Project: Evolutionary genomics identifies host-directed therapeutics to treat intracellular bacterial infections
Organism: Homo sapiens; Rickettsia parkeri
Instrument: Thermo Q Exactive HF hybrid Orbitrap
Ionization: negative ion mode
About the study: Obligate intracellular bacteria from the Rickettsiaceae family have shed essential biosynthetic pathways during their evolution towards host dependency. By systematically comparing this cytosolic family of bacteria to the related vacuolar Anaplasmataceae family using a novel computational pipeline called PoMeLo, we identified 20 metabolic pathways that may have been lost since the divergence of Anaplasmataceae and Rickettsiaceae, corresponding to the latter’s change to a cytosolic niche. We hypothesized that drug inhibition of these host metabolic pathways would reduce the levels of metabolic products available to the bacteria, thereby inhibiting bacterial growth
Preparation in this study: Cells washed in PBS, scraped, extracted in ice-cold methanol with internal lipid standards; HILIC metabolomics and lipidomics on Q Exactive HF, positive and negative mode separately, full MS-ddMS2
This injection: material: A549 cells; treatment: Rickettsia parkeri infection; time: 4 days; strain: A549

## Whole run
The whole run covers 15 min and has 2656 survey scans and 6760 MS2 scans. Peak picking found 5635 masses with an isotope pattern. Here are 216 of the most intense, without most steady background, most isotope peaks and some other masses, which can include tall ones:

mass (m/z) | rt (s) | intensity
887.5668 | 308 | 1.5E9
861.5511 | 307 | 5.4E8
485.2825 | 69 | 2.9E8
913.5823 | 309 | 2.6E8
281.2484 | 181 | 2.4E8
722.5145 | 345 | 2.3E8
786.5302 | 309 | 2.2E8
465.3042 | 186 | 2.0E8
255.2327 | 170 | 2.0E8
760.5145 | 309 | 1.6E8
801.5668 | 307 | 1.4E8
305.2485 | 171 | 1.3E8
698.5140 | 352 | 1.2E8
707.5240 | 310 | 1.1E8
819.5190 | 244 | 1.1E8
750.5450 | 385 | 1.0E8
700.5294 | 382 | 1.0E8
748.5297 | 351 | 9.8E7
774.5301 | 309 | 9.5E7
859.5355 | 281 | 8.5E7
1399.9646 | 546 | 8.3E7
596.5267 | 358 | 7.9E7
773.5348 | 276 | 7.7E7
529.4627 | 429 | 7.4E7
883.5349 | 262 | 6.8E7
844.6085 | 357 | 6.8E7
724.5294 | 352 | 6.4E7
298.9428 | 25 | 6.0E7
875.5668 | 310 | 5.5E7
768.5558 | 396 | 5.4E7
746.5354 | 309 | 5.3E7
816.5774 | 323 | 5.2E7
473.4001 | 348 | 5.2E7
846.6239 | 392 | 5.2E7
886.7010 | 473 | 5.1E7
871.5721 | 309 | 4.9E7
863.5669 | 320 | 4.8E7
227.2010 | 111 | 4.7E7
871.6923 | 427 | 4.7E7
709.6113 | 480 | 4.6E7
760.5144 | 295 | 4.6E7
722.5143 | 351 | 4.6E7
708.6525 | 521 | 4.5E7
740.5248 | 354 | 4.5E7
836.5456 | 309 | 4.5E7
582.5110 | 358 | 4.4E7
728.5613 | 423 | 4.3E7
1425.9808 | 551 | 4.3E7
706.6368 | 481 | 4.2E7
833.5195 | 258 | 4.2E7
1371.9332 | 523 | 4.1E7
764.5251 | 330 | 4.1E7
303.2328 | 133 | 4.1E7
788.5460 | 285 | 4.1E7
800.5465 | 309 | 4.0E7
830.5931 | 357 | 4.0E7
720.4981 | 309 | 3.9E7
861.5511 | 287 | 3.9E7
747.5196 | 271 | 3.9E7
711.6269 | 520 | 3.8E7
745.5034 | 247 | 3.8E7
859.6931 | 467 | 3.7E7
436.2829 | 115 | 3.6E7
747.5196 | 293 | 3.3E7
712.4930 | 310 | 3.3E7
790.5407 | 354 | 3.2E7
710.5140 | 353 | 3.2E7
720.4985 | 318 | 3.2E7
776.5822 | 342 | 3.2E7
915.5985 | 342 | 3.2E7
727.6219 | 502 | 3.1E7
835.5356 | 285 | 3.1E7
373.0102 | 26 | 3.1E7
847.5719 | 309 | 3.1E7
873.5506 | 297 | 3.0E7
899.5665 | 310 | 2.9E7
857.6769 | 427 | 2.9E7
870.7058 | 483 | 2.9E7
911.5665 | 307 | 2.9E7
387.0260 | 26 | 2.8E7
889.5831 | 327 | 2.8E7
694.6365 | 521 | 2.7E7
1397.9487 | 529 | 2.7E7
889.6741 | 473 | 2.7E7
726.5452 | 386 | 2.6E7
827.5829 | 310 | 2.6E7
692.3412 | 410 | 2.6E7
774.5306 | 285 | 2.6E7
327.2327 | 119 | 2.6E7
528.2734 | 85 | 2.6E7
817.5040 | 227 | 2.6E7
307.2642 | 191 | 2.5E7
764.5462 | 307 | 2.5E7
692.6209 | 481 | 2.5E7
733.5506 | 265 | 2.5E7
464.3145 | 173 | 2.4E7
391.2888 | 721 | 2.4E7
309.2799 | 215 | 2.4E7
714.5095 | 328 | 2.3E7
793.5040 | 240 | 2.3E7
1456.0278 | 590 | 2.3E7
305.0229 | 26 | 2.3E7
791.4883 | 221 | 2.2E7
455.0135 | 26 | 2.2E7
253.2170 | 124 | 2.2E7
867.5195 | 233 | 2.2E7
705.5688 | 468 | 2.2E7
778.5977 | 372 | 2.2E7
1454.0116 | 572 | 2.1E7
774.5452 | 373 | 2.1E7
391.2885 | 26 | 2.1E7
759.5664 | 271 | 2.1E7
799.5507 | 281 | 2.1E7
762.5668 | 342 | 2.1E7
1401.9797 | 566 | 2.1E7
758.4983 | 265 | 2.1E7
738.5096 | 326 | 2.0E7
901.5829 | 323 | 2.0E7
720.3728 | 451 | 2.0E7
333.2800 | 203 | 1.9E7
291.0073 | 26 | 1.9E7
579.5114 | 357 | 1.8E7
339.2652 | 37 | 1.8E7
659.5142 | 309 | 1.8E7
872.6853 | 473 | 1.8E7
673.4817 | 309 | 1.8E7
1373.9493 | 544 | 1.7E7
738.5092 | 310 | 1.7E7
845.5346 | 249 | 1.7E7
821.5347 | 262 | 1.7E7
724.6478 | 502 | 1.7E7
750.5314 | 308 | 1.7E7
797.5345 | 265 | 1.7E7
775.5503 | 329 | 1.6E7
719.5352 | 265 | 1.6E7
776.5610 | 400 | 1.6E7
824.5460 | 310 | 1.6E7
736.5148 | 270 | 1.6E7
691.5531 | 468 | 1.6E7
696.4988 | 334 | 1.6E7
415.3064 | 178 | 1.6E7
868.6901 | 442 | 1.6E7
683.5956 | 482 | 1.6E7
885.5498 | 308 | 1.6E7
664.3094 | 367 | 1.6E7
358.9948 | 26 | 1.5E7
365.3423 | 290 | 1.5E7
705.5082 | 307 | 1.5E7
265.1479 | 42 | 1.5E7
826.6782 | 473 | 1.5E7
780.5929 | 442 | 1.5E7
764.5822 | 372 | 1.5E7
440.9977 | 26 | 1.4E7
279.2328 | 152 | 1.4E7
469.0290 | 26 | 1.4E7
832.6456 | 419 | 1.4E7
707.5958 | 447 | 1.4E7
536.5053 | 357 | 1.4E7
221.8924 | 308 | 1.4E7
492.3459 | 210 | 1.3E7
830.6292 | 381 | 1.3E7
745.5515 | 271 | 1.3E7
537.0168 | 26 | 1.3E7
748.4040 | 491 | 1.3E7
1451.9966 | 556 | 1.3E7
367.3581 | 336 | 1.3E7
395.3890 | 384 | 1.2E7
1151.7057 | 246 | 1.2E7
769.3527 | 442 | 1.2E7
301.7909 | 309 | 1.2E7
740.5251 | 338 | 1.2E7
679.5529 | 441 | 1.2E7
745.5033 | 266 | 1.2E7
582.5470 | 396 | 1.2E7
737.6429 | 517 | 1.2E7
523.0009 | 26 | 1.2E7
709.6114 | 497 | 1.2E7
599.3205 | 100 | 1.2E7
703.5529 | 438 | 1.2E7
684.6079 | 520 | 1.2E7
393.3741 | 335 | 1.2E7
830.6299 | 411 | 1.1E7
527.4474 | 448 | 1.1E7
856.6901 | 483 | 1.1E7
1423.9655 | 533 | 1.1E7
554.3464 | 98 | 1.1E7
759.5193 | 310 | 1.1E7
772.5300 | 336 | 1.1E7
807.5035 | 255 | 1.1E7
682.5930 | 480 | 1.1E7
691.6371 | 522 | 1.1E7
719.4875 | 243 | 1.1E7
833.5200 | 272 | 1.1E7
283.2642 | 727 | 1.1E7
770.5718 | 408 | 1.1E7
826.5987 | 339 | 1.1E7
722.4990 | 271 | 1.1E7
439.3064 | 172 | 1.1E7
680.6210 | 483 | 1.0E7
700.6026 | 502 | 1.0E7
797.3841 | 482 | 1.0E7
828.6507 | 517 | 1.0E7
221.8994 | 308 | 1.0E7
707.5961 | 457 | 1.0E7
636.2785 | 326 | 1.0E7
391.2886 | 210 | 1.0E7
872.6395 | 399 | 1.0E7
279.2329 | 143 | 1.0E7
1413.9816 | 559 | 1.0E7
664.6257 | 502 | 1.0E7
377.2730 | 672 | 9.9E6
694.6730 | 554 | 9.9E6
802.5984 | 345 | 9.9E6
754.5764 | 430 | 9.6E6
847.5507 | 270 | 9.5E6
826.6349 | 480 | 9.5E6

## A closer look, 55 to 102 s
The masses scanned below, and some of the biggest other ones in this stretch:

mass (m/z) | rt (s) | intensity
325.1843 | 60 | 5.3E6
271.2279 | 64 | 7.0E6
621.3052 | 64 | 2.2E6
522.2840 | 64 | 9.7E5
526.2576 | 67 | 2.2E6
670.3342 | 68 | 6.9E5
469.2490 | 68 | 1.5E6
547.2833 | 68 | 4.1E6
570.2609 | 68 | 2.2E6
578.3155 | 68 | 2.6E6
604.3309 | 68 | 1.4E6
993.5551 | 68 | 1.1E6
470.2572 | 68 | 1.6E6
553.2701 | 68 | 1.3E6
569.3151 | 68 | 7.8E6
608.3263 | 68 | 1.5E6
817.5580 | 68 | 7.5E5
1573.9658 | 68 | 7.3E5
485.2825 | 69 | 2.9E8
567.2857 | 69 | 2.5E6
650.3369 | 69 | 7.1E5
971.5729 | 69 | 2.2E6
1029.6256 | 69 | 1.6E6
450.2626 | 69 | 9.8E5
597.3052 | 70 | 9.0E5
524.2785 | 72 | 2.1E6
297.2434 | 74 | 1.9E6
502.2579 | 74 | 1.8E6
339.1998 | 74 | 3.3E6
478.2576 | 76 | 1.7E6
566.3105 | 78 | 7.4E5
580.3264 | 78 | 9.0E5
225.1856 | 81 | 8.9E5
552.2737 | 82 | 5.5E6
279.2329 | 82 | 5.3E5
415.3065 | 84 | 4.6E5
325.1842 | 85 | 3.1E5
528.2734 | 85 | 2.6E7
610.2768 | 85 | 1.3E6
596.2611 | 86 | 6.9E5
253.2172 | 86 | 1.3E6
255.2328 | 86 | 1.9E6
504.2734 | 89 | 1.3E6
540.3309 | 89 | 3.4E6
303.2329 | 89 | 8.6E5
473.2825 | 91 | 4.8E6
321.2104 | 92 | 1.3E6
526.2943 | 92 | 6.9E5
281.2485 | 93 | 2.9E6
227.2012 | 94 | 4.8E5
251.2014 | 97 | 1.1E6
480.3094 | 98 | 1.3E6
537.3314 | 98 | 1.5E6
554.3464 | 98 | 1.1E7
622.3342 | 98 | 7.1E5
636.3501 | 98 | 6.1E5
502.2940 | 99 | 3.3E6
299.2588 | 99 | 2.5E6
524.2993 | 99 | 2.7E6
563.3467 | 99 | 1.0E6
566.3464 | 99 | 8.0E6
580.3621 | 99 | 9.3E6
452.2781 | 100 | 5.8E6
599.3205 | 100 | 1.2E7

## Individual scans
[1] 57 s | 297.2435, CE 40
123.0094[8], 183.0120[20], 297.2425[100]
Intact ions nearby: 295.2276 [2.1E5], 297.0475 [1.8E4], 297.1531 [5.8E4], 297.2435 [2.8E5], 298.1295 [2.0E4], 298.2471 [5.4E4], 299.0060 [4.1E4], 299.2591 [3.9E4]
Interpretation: Composition C18H33O3-; not identified further. This scan alone may not settle the call.

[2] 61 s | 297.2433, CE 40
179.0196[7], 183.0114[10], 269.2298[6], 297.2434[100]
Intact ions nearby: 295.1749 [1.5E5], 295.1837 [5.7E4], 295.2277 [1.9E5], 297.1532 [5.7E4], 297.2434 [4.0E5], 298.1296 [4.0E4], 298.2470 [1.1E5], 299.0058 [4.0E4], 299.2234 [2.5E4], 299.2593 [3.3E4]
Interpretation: Composition C18H33O3-; not identified further. This scan alone may not settle the call.

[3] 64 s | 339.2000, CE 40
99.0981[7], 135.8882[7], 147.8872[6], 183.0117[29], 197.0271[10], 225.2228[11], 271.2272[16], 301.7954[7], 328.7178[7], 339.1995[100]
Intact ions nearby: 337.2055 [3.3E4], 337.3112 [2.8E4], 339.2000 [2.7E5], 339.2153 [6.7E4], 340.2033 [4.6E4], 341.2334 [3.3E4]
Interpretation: Ion formula probably C19H31O3S-. This scan alone may not settle the call. Estimated probability 0.70.
Fragment ions: 183.0117 C8H7O3S-; 197.0271 C9H9O3S-; 225.2228 C15H29O-; 339.1995 C19H31O3S- (precursor)
Ranked candidates for C19H32O3S [M-H]-: 0.08 4-tridecan-3-ylbenzenesulfonic acid, CCCCCCCCCCC(CC)c1ccc(S(=O)(=O)O)cc1; 0.03 4-tridecan-6-ylbenzenesulfonic acid, CCCCCCCC(CCCCC)c1ccc(S(=O)(=O)O)cc1; 0.03 4-tridecylbenzenesulfonic acid, CCCCCCCCCCCCCc1ccc(S(=O)(=O)O)cc1; 0.86 none of these

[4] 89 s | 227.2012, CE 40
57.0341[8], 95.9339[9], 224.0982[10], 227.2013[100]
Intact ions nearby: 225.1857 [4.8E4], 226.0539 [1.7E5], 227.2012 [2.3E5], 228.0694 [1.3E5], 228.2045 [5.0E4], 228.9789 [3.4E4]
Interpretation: Composition C14H27O2-; not identified further. Possibly formed in the source.

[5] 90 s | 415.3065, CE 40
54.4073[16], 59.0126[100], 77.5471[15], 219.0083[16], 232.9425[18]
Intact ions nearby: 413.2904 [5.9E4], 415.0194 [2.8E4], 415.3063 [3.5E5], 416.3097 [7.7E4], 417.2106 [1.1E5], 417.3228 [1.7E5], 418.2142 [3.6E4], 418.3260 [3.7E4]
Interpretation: Ion formula probably C23H43O6-. This scan alone may not settle the call.

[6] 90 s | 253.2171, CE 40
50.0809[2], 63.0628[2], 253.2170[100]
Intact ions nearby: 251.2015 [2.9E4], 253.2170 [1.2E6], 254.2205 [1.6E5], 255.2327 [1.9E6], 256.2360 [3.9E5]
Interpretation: Ion formula probably C16H29O2-. This scan alone may not settle the call.

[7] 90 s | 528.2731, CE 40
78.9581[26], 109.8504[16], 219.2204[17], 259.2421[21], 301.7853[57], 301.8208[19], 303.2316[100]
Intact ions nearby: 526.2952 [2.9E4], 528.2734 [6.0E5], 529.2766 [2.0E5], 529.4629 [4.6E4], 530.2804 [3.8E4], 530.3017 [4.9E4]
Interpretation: C26H43NO8P-; most likely C26H44NO8P as [M-H]-. No structure assigned. Estimated probability 0.81. Likely class: Glycerophospholipids. This scan alone may not settle the call.
Fragment ions: 78.9581 O3P-; 259.2421 C19H31-; 303.2316 C20H31O2-
Ranked candidates for C26H44NO8P [M-H]-: 0.09 CCCCCC=CCC=CCC=CCC=CCCCC(=O)OC(COC=O)COP(=O)(O)OCCN (in silico); 0.04 CCCCCC=CCC=CCC=CCC=CCCCC(=O)OCC(COP(=O)(O)OCCN)OC=O (in silico); 0.87 none of these

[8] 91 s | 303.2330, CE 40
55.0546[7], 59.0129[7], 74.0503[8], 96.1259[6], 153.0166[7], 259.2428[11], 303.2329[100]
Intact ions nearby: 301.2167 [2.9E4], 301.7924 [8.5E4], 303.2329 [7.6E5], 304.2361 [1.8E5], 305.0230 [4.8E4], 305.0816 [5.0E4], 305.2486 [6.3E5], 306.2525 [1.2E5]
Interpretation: C20H31O2-; most likely C20H32O2 as [M-H]-. No structure assigned. Estimated probability 0.83.
Fragment ions: 55.0546 C4H7-; 59.0129 C2H3O2-; 259.2428 C19H31-; 303.2329 C20H31O2- (precursor)

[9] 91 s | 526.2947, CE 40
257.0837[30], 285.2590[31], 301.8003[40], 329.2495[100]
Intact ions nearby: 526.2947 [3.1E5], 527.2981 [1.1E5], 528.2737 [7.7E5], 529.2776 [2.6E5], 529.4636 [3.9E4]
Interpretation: Composition C27H45NO7P-; not identified further.

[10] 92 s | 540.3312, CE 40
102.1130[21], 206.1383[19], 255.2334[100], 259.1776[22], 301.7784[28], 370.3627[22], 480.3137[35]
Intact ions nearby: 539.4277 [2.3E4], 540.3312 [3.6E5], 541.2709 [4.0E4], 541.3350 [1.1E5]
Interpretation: Tentatively the lipid LPC 16:0 (C24H50NO7P, [M+HCOO]-).

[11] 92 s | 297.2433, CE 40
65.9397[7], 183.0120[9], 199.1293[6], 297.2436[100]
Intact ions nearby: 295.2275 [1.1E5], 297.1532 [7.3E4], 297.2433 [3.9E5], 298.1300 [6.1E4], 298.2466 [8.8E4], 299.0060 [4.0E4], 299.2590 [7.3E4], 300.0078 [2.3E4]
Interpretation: Ion formula probably C18H33O3-. This scan alone may not settle the call.

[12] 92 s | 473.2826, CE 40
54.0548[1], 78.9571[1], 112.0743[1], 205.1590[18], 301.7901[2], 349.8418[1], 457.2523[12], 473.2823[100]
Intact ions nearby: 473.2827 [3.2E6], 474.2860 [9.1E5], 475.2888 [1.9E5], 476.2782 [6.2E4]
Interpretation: C28H42O4P-; most likely C28H43O4P as [M-H]-. No structure assigned. Estimated probability 0.98.
Fragment ions: 205.1590 C14H21O-; 473.2823 C28H42O4P- (precursor)
Ranked candidates for C28H43O4P [M-H]-: 0.44 bis(2,4-ditert-butylphenyl) hydrogen phosphate, CC(C)(C)c1ccc(OP(=O)(O)Oc2ccc(C(C)(C)C)cc2C(C)(C)C)c(C(C)(C)C)c1; 0.11 bis(3,5-ditert-butyl-4-hydroxyphenyl)phosphinic acid, CC(C)(C)c1cc(P(=O)(O)c2cc(C(C)(C)C)c(O)c(C(C)(C)C)c2)cc(C(C)(C)C)c1O; 0.04 bis(3,5-ditert-butylphenyl) hydrogen phosphate, CC(C)(C)c1cc(OP(=O)(O)Oc2cc(C(C)(C)C)cc(C(C)(C)C)c2)cc(C(C)(C)C)c1; 0.41 none of these

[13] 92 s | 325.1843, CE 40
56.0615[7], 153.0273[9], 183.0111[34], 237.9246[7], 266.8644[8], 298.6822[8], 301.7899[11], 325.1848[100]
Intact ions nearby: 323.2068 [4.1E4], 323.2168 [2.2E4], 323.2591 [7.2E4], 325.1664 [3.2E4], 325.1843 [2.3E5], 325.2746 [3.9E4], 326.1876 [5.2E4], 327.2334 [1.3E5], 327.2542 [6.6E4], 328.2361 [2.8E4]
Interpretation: Composition C18H29O3S-; not identified further. This scan alone may not settle the call.

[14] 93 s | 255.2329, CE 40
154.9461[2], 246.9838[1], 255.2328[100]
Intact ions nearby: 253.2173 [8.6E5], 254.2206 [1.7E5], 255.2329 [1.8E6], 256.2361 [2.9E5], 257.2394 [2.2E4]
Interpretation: Ion formula probably C16H31O2-. This scan alone may not settle the call.

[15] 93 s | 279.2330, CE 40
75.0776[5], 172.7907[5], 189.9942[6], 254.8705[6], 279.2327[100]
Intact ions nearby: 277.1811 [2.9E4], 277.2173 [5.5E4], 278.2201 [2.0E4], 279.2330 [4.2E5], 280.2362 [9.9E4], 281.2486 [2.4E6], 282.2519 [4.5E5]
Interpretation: Ion formula probably C18H31O2-.

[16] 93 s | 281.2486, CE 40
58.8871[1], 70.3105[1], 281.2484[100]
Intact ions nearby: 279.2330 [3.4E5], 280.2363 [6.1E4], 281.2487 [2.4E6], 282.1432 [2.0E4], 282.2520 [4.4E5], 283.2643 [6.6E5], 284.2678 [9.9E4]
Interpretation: Ion formula probably C18H33O2-. This scan alone may not settle the call.

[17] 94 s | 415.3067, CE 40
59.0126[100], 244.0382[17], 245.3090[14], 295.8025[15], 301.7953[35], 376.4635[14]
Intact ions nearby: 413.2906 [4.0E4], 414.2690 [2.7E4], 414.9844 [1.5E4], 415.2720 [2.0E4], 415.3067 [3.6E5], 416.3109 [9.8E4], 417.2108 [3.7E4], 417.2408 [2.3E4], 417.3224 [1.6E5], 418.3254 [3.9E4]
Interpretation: Ion formula probably C23H43O6-. This scan alone may not settle the call.

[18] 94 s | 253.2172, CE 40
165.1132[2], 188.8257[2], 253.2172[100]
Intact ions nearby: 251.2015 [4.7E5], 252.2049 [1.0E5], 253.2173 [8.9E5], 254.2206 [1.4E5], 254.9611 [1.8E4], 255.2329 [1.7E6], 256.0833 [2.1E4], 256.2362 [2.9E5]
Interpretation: Ion formula probably C16H29O2-. This scan alone may not settle the call.

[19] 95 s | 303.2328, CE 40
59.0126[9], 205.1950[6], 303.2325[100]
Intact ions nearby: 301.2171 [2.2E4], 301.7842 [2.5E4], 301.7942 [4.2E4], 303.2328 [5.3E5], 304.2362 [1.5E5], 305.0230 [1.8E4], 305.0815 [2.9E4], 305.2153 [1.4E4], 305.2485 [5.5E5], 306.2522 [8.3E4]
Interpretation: Composition C20H31O2-; not identified further. This scan alone may not settle the call.

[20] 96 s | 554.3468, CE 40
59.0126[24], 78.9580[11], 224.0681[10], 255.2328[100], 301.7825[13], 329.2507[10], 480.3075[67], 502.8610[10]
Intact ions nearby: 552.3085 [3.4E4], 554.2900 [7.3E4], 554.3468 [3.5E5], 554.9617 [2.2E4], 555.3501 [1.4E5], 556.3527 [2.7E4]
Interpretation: Probably LPC 16:0, C24H50NO7P, as [M+CH3COO]-. Estimated probability 0.75.
Fragment ions: 78.9580 O3P-; 224.0681 C7H15NO5P-; 255.2328 C16H31O2-; 480.3075 C23H47NO7P-

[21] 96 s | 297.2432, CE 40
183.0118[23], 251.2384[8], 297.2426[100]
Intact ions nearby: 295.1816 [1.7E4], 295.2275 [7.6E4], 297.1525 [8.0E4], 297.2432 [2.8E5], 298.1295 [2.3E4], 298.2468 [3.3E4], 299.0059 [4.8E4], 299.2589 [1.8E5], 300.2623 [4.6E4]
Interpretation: Composition C18H33O3-; not identified further. This scan alone may not settle the call.

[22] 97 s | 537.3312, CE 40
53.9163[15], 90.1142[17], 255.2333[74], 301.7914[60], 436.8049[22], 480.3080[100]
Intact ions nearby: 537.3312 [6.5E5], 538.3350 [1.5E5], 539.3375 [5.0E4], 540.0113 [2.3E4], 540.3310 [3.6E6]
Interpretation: C25H50N2O8P-; most likely C25H51N2O8P as [M-H]-. No structure assigned. Estimated probability 0.78. Likely class: Glycerophospholipids. This scan alone may not settle the call.
Fragment ions: 255.2333 C16H31O2-; 480.3080 C23H47NO7P-
Ranked candidates for C25H51N2O8P [M-H]-: 0.11 CCCCCCCCCCCCCCCC(=O)OCC(COP(=O)(O)OCCN(C)C)OC(=O)NC (in silico); 0.89 none of these

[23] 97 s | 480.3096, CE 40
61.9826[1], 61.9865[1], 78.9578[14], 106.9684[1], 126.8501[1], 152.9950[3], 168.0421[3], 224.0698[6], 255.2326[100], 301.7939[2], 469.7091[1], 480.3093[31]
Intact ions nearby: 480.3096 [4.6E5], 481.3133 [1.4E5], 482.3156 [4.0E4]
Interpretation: Appears at about the same time as scan 20, whose fragments include this mass, so it may be a piece broken off in the ion source. From this scan alone: C23H47NO7P-; most likely C23H48NO7P as [M-H]-. No structure assigned. Estimated probability 0.99.
Fragment ions: 224.0698 C7H15NO5P-; 255.2326 C16H31O2-; 480.3093 C23H47NO7P- (precursor)

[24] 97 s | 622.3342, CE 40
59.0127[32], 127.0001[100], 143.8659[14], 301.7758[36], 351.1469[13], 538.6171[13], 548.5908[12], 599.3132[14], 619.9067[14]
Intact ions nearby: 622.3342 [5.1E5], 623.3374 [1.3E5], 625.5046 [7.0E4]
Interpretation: Ion formula probably C27H54NNaO11P-. Another ion of the same compound would help confirm this.

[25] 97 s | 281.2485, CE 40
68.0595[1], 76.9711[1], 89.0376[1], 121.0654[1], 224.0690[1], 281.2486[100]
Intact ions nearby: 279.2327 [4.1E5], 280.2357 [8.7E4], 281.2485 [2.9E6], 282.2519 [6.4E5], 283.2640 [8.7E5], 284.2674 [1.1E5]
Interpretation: Ion formula probably C18H33O2-. This scan alone may not settle the call.

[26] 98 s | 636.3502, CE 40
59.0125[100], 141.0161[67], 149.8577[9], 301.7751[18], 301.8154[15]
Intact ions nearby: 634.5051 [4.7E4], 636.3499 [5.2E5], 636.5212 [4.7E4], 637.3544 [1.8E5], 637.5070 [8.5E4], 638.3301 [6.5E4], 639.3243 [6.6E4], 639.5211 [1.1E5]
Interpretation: Ion formula probably C30H55NO11P-. Another ion of the same compound would help confirm this. Some main peaks are unassigned, so the spectrum may be mixed.

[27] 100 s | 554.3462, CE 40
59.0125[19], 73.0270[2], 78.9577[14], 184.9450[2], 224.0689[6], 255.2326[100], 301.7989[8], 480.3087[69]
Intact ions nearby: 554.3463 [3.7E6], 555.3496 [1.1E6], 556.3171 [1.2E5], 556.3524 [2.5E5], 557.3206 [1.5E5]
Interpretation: Probably LPC 16:0, C24H50NO7P, as [M+CH3COO]-. Estimated probability 0.75.
Fragment ions: 224.0689 C7H15NO5P-; 255.2326 C16H31O2-; 480.3087 C23H47NO7P-

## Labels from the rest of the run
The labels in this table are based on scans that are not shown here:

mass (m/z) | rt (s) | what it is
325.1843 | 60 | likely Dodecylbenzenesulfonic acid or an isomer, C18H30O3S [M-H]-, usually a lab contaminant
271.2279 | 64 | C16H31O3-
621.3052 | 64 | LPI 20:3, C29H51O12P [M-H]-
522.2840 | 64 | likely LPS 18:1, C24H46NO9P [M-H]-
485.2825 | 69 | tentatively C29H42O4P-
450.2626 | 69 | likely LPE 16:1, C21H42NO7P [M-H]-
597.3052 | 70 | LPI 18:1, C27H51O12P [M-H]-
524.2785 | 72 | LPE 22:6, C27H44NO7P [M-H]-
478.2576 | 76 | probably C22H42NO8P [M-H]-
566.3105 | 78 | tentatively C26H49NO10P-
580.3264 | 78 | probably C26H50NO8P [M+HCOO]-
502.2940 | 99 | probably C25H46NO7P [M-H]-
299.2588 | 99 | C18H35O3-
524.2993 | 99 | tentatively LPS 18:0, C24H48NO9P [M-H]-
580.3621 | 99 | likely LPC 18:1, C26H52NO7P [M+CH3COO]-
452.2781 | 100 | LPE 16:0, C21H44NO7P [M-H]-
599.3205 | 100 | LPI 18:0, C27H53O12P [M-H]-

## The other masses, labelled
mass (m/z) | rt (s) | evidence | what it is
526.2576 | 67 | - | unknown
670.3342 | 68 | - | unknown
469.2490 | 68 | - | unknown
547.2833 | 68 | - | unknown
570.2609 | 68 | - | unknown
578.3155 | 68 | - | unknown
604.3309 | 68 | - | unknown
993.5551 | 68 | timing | probably [2M+Na-2H]- of the molecule that gives 485.2825 (tentatively C29H43O4P)
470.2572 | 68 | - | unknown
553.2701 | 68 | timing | probably [M-H+HCOONa]- of the molecule that gives 485.2825 (tentatively C29H43O4P)
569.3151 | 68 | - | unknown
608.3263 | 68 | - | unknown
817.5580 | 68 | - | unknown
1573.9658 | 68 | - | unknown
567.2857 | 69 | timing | probably [M-H+CH3COONa]- of the molecule that gives 485.2825 (tentatively C29H43O4P)
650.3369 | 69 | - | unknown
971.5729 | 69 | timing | probably [2M-H]- of the molecule that gives 485.2825 (tentatively C29H43O4P)
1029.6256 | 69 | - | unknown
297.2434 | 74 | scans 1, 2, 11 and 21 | probably C18H33O3-
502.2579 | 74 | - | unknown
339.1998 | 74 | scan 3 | tentatively C19H31O3S-
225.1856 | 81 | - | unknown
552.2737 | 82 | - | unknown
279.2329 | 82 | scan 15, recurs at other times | tentatively C18H31O2- (perhaps background, or a peak's tail)
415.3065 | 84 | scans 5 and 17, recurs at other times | tentatively C23H43O6- (perhaps background, or a peak's tail)
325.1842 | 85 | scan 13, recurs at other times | probably C18H29O3S- (perhaps background, or a peak's tail)
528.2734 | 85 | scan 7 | probably C26H44NO8P [M-H]-
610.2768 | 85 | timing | probably [M-H+CH3COONa]- of the molecule that gives 528.2734 (C26H44NO8P)
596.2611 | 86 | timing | probably [M-H+HCOONa]- of the molecule that gives 528.2734 (C26H44NO8P)
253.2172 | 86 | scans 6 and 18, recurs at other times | tentatively C16H29O2- (perhaps background, or a peak's tail)
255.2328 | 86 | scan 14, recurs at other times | tentatively C16H31O2- (perhaps background, or a peak's tail)
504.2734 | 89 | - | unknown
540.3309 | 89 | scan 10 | tentatively LPC 16:0, C24H50NO7P [M+HCOO]-
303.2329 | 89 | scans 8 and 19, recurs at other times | probably C20H32O2 [M-H]- (perhaps background, or a peak's tail)
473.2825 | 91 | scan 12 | probably C28H43O4P [M-H]-
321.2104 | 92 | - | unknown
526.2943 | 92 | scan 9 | probably C27H45NO7P-
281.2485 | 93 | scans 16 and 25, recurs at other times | tentatively C18H33O2- (perhaps background, or a peak's tail)
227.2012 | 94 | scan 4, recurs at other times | probably C14H27O2- (perhaps background, or a peak's tail)
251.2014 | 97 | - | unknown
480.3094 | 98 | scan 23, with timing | C23H47NO7P-, probably an in-source fragment of the molecule that gives 554.3464 (likely LPC 16:0)
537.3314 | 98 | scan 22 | probably C25H51N2O8P [M-H]-
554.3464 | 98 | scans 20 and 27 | likely LPC 16:0, C24H50NO7P [M+CH3COO]-
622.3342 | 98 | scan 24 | tentatively C27H54NNaO11P-
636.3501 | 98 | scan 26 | tentatively C30H55NO11P- (the spectrum may be mixed)
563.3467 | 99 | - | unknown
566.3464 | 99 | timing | probably [M+HCOO]- of the molecule that gives 580.3621 (likely LPC 18:1)

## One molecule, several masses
- At 69 s, 5 masses probably come from one molecule, C29H43O4P: 485.2825 [M-H]-, 553.2701 [M-H+HCOONa]-, 567.2857 [M-H+CH3COONa]-, 971.5729 [2M-H]- and 993.5551 [2M+Na-2H]-.
- At 85 s, 3 masses probably come from one molecule, C26H44NO8P: 528.2734 [M-H]-, 596.2611 [M-H+HCOONa]- and 610.2768 [M-H+CH3COONa]-.
- At 98 s, 2 masses probably come from one molecule, likely LPC 16:0 (C24H50NO7P): 554.3464 [M+CH3COO]- and 480.3094 fragment.
- At 99 s, 2 masses probably come from one molecule, likely LPC 18:1 (C26H52NO7P): 580.3621 [M+CH3COO]- and 566.3464 [M+HCOO]-.